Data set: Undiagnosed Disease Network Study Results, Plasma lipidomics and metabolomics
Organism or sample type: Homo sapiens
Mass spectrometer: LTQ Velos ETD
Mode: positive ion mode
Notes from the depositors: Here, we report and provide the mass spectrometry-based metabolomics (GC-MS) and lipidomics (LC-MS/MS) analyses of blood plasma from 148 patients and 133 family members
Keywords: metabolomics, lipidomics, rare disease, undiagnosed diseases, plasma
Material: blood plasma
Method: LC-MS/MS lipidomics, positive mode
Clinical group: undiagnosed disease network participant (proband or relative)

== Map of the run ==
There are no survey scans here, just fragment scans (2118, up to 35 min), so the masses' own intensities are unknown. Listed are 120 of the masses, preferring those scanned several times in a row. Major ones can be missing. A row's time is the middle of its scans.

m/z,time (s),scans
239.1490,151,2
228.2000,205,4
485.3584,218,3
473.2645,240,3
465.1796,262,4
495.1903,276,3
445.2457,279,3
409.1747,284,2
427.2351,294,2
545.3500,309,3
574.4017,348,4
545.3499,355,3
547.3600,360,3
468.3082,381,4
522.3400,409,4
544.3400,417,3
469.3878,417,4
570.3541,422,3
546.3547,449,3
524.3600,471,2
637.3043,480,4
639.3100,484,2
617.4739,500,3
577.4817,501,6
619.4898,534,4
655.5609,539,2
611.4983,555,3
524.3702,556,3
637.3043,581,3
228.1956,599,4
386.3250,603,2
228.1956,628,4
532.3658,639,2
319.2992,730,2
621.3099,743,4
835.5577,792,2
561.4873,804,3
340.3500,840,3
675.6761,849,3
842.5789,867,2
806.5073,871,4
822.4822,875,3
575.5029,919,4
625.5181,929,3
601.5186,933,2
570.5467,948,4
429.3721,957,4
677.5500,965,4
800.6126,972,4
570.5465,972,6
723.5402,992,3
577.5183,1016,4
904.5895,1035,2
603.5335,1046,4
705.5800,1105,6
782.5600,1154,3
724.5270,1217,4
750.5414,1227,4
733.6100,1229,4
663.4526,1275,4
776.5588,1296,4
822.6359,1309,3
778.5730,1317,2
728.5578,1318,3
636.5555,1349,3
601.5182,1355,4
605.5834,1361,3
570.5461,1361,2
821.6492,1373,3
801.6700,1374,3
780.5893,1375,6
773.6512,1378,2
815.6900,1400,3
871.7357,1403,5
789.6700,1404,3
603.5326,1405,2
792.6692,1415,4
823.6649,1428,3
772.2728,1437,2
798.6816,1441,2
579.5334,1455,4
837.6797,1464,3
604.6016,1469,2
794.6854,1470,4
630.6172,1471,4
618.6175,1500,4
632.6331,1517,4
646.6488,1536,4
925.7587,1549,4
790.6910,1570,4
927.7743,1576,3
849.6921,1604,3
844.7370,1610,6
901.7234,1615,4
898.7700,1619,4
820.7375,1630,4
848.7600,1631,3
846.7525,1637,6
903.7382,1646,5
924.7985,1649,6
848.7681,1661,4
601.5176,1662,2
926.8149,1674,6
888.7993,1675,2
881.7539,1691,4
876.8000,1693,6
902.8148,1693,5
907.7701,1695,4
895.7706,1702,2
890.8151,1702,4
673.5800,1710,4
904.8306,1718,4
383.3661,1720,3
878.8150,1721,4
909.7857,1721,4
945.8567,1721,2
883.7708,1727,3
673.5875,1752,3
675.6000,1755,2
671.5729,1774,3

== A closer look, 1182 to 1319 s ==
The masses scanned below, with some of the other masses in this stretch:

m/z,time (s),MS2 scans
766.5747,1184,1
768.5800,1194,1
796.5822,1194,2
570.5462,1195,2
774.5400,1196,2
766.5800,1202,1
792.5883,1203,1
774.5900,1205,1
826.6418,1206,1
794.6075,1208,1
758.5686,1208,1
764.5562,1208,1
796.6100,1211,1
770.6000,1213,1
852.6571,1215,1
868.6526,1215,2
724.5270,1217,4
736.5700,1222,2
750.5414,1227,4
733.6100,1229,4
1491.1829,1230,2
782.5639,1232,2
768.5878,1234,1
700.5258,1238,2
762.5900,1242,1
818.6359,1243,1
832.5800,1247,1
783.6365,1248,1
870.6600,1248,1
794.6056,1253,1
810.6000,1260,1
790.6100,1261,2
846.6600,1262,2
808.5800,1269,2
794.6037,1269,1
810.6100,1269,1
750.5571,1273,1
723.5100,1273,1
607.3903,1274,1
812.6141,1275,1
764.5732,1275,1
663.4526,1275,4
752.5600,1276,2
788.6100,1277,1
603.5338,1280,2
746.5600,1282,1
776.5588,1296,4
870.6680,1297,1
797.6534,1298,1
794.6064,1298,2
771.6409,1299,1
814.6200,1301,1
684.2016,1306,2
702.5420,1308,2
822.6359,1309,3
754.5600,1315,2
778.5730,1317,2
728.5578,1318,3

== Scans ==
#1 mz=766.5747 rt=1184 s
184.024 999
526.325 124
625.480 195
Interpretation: Best ion formula, uncertain: C44H81NO7P+. This scan alone may not settle the call.

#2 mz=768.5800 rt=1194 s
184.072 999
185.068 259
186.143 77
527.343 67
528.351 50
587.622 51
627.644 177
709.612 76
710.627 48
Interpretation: Tentatively the lipid PC 36:3 (C44H82NO8P, [M+H-H2O]+). The selected precursor is its M+2 isotope peak. Confidence 0.58.

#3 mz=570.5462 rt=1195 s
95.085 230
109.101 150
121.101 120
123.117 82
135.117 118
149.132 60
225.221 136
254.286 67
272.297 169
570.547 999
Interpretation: Best ion formula, uncertain: C35H72NO4+. This scan alone may not settle the call. Confidence 0.69.
Assigned peaks:
- 95.085 = C7H11+
- 109.101 = C8H13+
- 121.101 = C9H13+
- 123.117 = C9H15+
- 135.117 = C10H15+
- 149.132 = C11H17+
- 225.221 = C15H29O+
- 570.547 = C35H72NO4+ precursor

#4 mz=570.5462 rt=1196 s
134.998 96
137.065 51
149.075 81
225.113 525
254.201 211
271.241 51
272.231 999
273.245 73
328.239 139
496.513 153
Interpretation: Best ion formula, uncertain: C35H72NO4+. This scan alone may not settle the call.

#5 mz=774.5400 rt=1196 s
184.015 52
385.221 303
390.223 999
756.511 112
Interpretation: Tentatively the lipid PE 40:6 (C45H78NO8P, [M+H-H2O]+). Confidence 0.67.
Assigned peaks:
- 184.015 = C7H7NO3P+
- 390.223 = C29H28N+
- 756.511 = C45H73O7P+•

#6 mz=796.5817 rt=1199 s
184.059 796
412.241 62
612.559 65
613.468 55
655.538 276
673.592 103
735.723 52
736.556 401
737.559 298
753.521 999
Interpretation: Best ion formula, uncertain: C45H83NO8P+. This scan alone may not settle the call. Some main peaks are unassigned, so the spectrum may be mixed.

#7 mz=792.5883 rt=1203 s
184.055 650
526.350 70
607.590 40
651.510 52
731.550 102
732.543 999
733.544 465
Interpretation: Likely the lipid PC 38:4 (C46H84NO8P, [M+H-H2O]+).

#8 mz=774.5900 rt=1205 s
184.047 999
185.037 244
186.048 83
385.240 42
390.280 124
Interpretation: Best ion formula, uncertain: C46H80NO8+. This scan alone may not settle the call. Some main peaks are unassigned, so the spectrum may be mixed.

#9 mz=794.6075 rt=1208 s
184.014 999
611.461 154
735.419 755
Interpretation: Best ion formula, uncertain: C46H85NO7P+. This scan alone may not settle the call.

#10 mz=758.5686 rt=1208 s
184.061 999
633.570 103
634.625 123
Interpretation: Best ion formula, uncertain: C42H81NO8P+. Confidence 0.53.
Assigned peaks:
- 184.061 = C8H10NO4+
- 633.570 = C40H75NO4+•

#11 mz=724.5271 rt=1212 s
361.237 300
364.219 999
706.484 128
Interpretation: Likely the lipid PE 36:3 (C41H76NO8P, [M+H-H2O]+). This scan alone may not settle the call. Confidence 0.73.
Assigned peaks:
- 361.237 = C22H33O4+

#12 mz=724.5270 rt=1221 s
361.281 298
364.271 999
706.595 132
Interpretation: Best ion formula, uncertain: C41H75NO7P+. This scan alone may not settle the call.

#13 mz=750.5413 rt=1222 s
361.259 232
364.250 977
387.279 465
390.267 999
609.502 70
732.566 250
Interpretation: The ion is C43H77NO7P+. This scan alone may not settle the call.

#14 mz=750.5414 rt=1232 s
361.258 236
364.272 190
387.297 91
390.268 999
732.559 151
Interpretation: The ion is C43H77NO7P+. This scan alone may not settle the call. Confidence 0.97.

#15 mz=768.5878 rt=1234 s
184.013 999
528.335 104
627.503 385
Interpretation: Best ion formula, uncertain: C44H83NO7P+. Confidence 0.64.

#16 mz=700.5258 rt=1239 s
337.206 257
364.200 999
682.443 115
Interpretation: Best ion formula, uncertain: C39H75NO7P+. This scan alone may not settle the call. Confidence 0.69.

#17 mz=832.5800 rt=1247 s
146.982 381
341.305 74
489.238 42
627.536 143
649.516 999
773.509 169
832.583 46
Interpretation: Tentatively the lipid PC 38:4 (C46H84NO8P, [M+Na]+). Confidence 0.50.
Assigned peaks:
- 146.982 = C2H5NaO4P+
- 341.305 = C21H41O3+
- 489.238 = C25H39NaO6P+
- 627.536 = C41H71O4+
- 773.509 = C43H75NaO8P+ (C3H9N lost)
- 832.583 = C46H84NNaO8P+ precursor

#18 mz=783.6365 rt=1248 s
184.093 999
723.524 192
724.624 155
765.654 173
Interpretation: The ion is C45H88N2O6P+. This scan alone may not settle the call.

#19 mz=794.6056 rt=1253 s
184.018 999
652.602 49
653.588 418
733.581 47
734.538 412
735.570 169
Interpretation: Best ion formula, uncertain: C46H85NO7P+. This scan alone may not settle the call.

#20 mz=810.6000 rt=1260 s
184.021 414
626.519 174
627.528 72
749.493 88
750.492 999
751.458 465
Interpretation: Best ion formula, uncertain: C46H85NO8P+. This scan alone may not settle the call. Some main peaks are unassigned, so the spectrum may be mixed.

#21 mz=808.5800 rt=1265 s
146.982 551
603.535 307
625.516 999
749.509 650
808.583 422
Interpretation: Best ion formula, uncertain: C44H84NNaO8P+. Confidence 0.64.
Assigned peaks:
- 146.982 = C2H5NaO4P+
- 603.535 = C39H71O4+
- 749.509 = C41H75NaO8P+ (C3H9N lost)
- 808.583 = C44H84NNaO8P+ precursor

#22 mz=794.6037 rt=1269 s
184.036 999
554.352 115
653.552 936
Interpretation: Likely formula C46H84NO7P ([M+H]+, ion C46H85NO7P+). This scan alone may not settle the call. Confidence 0.78.
Assigned peaks:
- 184.036 = C4H11NO5P+
- 653.552 = C43H73O4+

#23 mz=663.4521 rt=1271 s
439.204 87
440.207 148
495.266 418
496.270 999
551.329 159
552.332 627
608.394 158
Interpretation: [M+H]+ of C42H63O4P, probably Tris(2,4-di-tert-butylphenyl)phosphate, CC(C)(C)c1ccc(OP(=O)(Oc2ccc(C(C)(C)C)cc2C(C)(C)C)Oc2ccc(C(C)(C)C)cc2C(C)(C)C)c(C(C)(C)C)c1.

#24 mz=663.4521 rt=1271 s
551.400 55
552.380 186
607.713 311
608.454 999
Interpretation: The ion is C42H64O4P+. This scan alone may not settle the call. Some main peaks are unassigned, so the spectrum may be mixed.

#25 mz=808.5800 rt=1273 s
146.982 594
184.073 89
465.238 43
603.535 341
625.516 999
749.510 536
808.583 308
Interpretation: Best ion formula, uncertain: C44H84NNaO8P+. Confidence 0.64. Likely class: Glycerophospholipids.
Assigned peaks:
- 146.982 = C2H5NaO4P+
- 465.238 = C23H39NaO6P+
- 603.535 = C39H71O4+
- 749.510 = C41H75NaO8P+ (C3H9N lost)
- 808.583 = C44H84NNaO8P+ precursor

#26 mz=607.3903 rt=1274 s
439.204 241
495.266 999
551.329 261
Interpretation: Likely formula C38H55O4P ([M+H]+, ion C38H56O4P+). Confidence 0.88. Likely class: Organic phosphoric acids and derivatives.
Possible structures for C38H55O4P [M+H]+ (probability):
- CC(C)(C)c1ccc(OP(=O)(Oc2ccc(C(C)(C)C)cc2C(C)(C)C)Oc2ccc(C(C)(C)C)cc2C(C)(C)C)cc1 (in silico): 0.16
- (2-tert-butylphenyl) bis(2,4-ditert-butylphenyl) phosphate, CC(C)(C)c1ccc(OP(=O)(Oc2ccccc2C(C)(C)C)Oc2ccc(C(C)(C)C)cc2C(C)(C)C)c(C(C)(C)C)c1: 0.04
- not listed: 0.80
Assigned peaks:
- 439.204 = C26H32O4P+ (C12H24 lost)
- 495.266 = C30H40O4P+ (C8H16 lost)
- 551.329 = C34H48O4P+ (C4H8 lost)

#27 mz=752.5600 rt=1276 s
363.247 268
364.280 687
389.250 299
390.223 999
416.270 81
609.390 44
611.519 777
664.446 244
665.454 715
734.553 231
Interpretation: Best ion formula, uncertain: C43H79NO7P+. This scan alone may not settle the call.

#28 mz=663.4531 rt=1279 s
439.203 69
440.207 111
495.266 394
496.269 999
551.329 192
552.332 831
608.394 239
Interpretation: [M+H]+ of C42H63O4P, probably Tris(2,4-di-tert-butylphenyl)phosphate, CC(C)(C)c1ccc(OP(=O)(Oc2ccc(C(C)(C)C)cc2C(C)(C)C)Oc2ccc(C(C)(C)C)cc2C(C)(C)C)c(C(C)(C)C)c1.

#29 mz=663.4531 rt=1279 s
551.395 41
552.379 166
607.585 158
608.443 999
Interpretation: The ion is C42H64O4P+. This scan alone may not settle the call. Some main peaks are unassigned, so the spectrum may be mixed.

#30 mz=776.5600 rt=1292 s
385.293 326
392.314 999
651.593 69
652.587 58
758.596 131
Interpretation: Best ion formula, uncertain: C45H79NO7P+. This scan alone may not settle the call. Confidence 0.60.
Assigned peaks:
- 392.314 = C24H42NO3+

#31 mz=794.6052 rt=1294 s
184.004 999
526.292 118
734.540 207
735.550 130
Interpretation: Tentatively the lipid PC O-36:2 (C44H86NO7P, [M+Na]+). This scan alone may not settle the call. Confidence 0.51.

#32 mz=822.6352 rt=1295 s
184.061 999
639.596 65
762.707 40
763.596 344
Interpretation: Best ion formula, uncertain: C48H89NO7P+. This scan alone may not settle the call.

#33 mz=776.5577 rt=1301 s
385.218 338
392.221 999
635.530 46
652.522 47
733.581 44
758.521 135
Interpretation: The ion is C45H79NO7P+. This scan alone may not settle the call. Confidence 0.96.

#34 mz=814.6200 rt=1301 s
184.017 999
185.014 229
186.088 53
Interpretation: Tentatively the lipid PC 38:3 (C46H86NO8P, [M+H]+). The selected precursor is its M+2 isotope peak. Confidence 0.51.

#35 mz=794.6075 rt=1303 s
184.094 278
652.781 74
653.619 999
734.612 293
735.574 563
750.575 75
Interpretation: Best ion formula, uncertain: C46H85NO7P+. This scan alone may not settle the call.

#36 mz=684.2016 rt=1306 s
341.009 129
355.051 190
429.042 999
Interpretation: Reads as siloxane background ion. This scan alone may not settle the call. Confidence 0.93.

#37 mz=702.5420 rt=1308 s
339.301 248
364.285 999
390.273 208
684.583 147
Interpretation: Best ion formula, uncertain: C39H77NO7P+. This scan alone may not settle the call. Confidence 0.72.
Assigned peaks:
- 364.285 = C22H38NO3+

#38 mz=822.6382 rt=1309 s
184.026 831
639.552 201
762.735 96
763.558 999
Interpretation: Best ion formula, uncertain: C48H89NO7P+. This scan alone may not settle the call.

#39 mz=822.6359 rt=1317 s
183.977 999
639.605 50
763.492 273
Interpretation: Best ion formula, uncertain: C48H89NO7P+. This scan alone may not settle the call. Confidence 0.89.
Assigned peaks:
- 639.605 = C44H79O2+ (C4H10NO5P lost)

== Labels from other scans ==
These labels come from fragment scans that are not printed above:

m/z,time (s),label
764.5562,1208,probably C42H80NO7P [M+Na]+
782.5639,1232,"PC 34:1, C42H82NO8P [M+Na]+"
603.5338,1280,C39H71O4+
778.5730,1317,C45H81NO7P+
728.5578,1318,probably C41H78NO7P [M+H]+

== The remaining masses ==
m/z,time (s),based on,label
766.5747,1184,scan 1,tentatively C44H81NO7P+
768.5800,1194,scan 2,perhaps an isotope peak of C44H81NO7P+
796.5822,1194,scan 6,tentatively C45H83NO8P+ (the spectrum may be mixed)
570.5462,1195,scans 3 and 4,tentatively C35H72NO4+
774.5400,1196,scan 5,"tentatively PE 40:6, C45H78NO8P [M+H-H2O]+"
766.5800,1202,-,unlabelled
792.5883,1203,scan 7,"likely PC 38:4, C46H84NO8P [M+H-H2O]+"
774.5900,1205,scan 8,tentatively C46H80NO8+ (the spectrum may be mixed)
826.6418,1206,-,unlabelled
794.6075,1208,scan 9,tentatively C46H85NO7P+
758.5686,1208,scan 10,tentatively C42H81NO8P+
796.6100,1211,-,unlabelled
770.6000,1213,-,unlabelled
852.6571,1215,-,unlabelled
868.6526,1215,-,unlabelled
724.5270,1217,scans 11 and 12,"likely PE 36:3, C41H76NO8P [M+H-H2O]+"
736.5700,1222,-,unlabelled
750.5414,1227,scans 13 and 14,probably C43H77NO7P+
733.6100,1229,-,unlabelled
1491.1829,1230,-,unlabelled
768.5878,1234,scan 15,tentatively C44H83NO7P+
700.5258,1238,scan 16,tentatively C39H75NO7P+
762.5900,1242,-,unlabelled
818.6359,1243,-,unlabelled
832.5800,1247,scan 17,"tentatively PC 38:4, C46H84NO8P [M+Na]+"
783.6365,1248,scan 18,probably C45H88N2O6P+
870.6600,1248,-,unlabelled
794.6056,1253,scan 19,tentatively C46H85NO7P+
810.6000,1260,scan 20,tentatively C46H85NO8P+ (the spectrum may be mixed)
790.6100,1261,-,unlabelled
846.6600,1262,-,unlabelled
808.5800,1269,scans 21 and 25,tentatively C44H84NNaO8P+
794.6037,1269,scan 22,probably C46H84NO7P [M+H]+
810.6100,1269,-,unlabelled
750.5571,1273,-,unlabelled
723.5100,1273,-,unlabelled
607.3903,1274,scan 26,probably C38H55O4P [M+H]+
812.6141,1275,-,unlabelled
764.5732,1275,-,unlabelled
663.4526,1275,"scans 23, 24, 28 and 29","likely Tris(2,4-di-tert-butylphenyl)phosphate, C42H63O4P [M+H]+, usually a lab contaminant"
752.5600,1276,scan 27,tentatively C43H79NO7P+
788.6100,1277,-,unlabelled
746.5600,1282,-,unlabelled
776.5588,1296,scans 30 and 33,tentatively C45H79NO7P+
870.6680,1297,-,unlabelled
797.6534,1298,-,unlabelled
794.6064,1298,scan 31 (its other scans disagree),"tentatively PC O-36:2, C44H86NO7P [M+Na]+"
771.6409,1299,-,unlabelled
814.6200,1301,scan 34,perhaps an isotope peak of C46H87NO8P+
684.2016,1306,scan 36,probably a siloxane background ion
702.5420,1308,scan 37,tentatively C39H77NO7P+
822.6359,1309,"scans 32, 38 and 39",tentatively C48H89NO7P+
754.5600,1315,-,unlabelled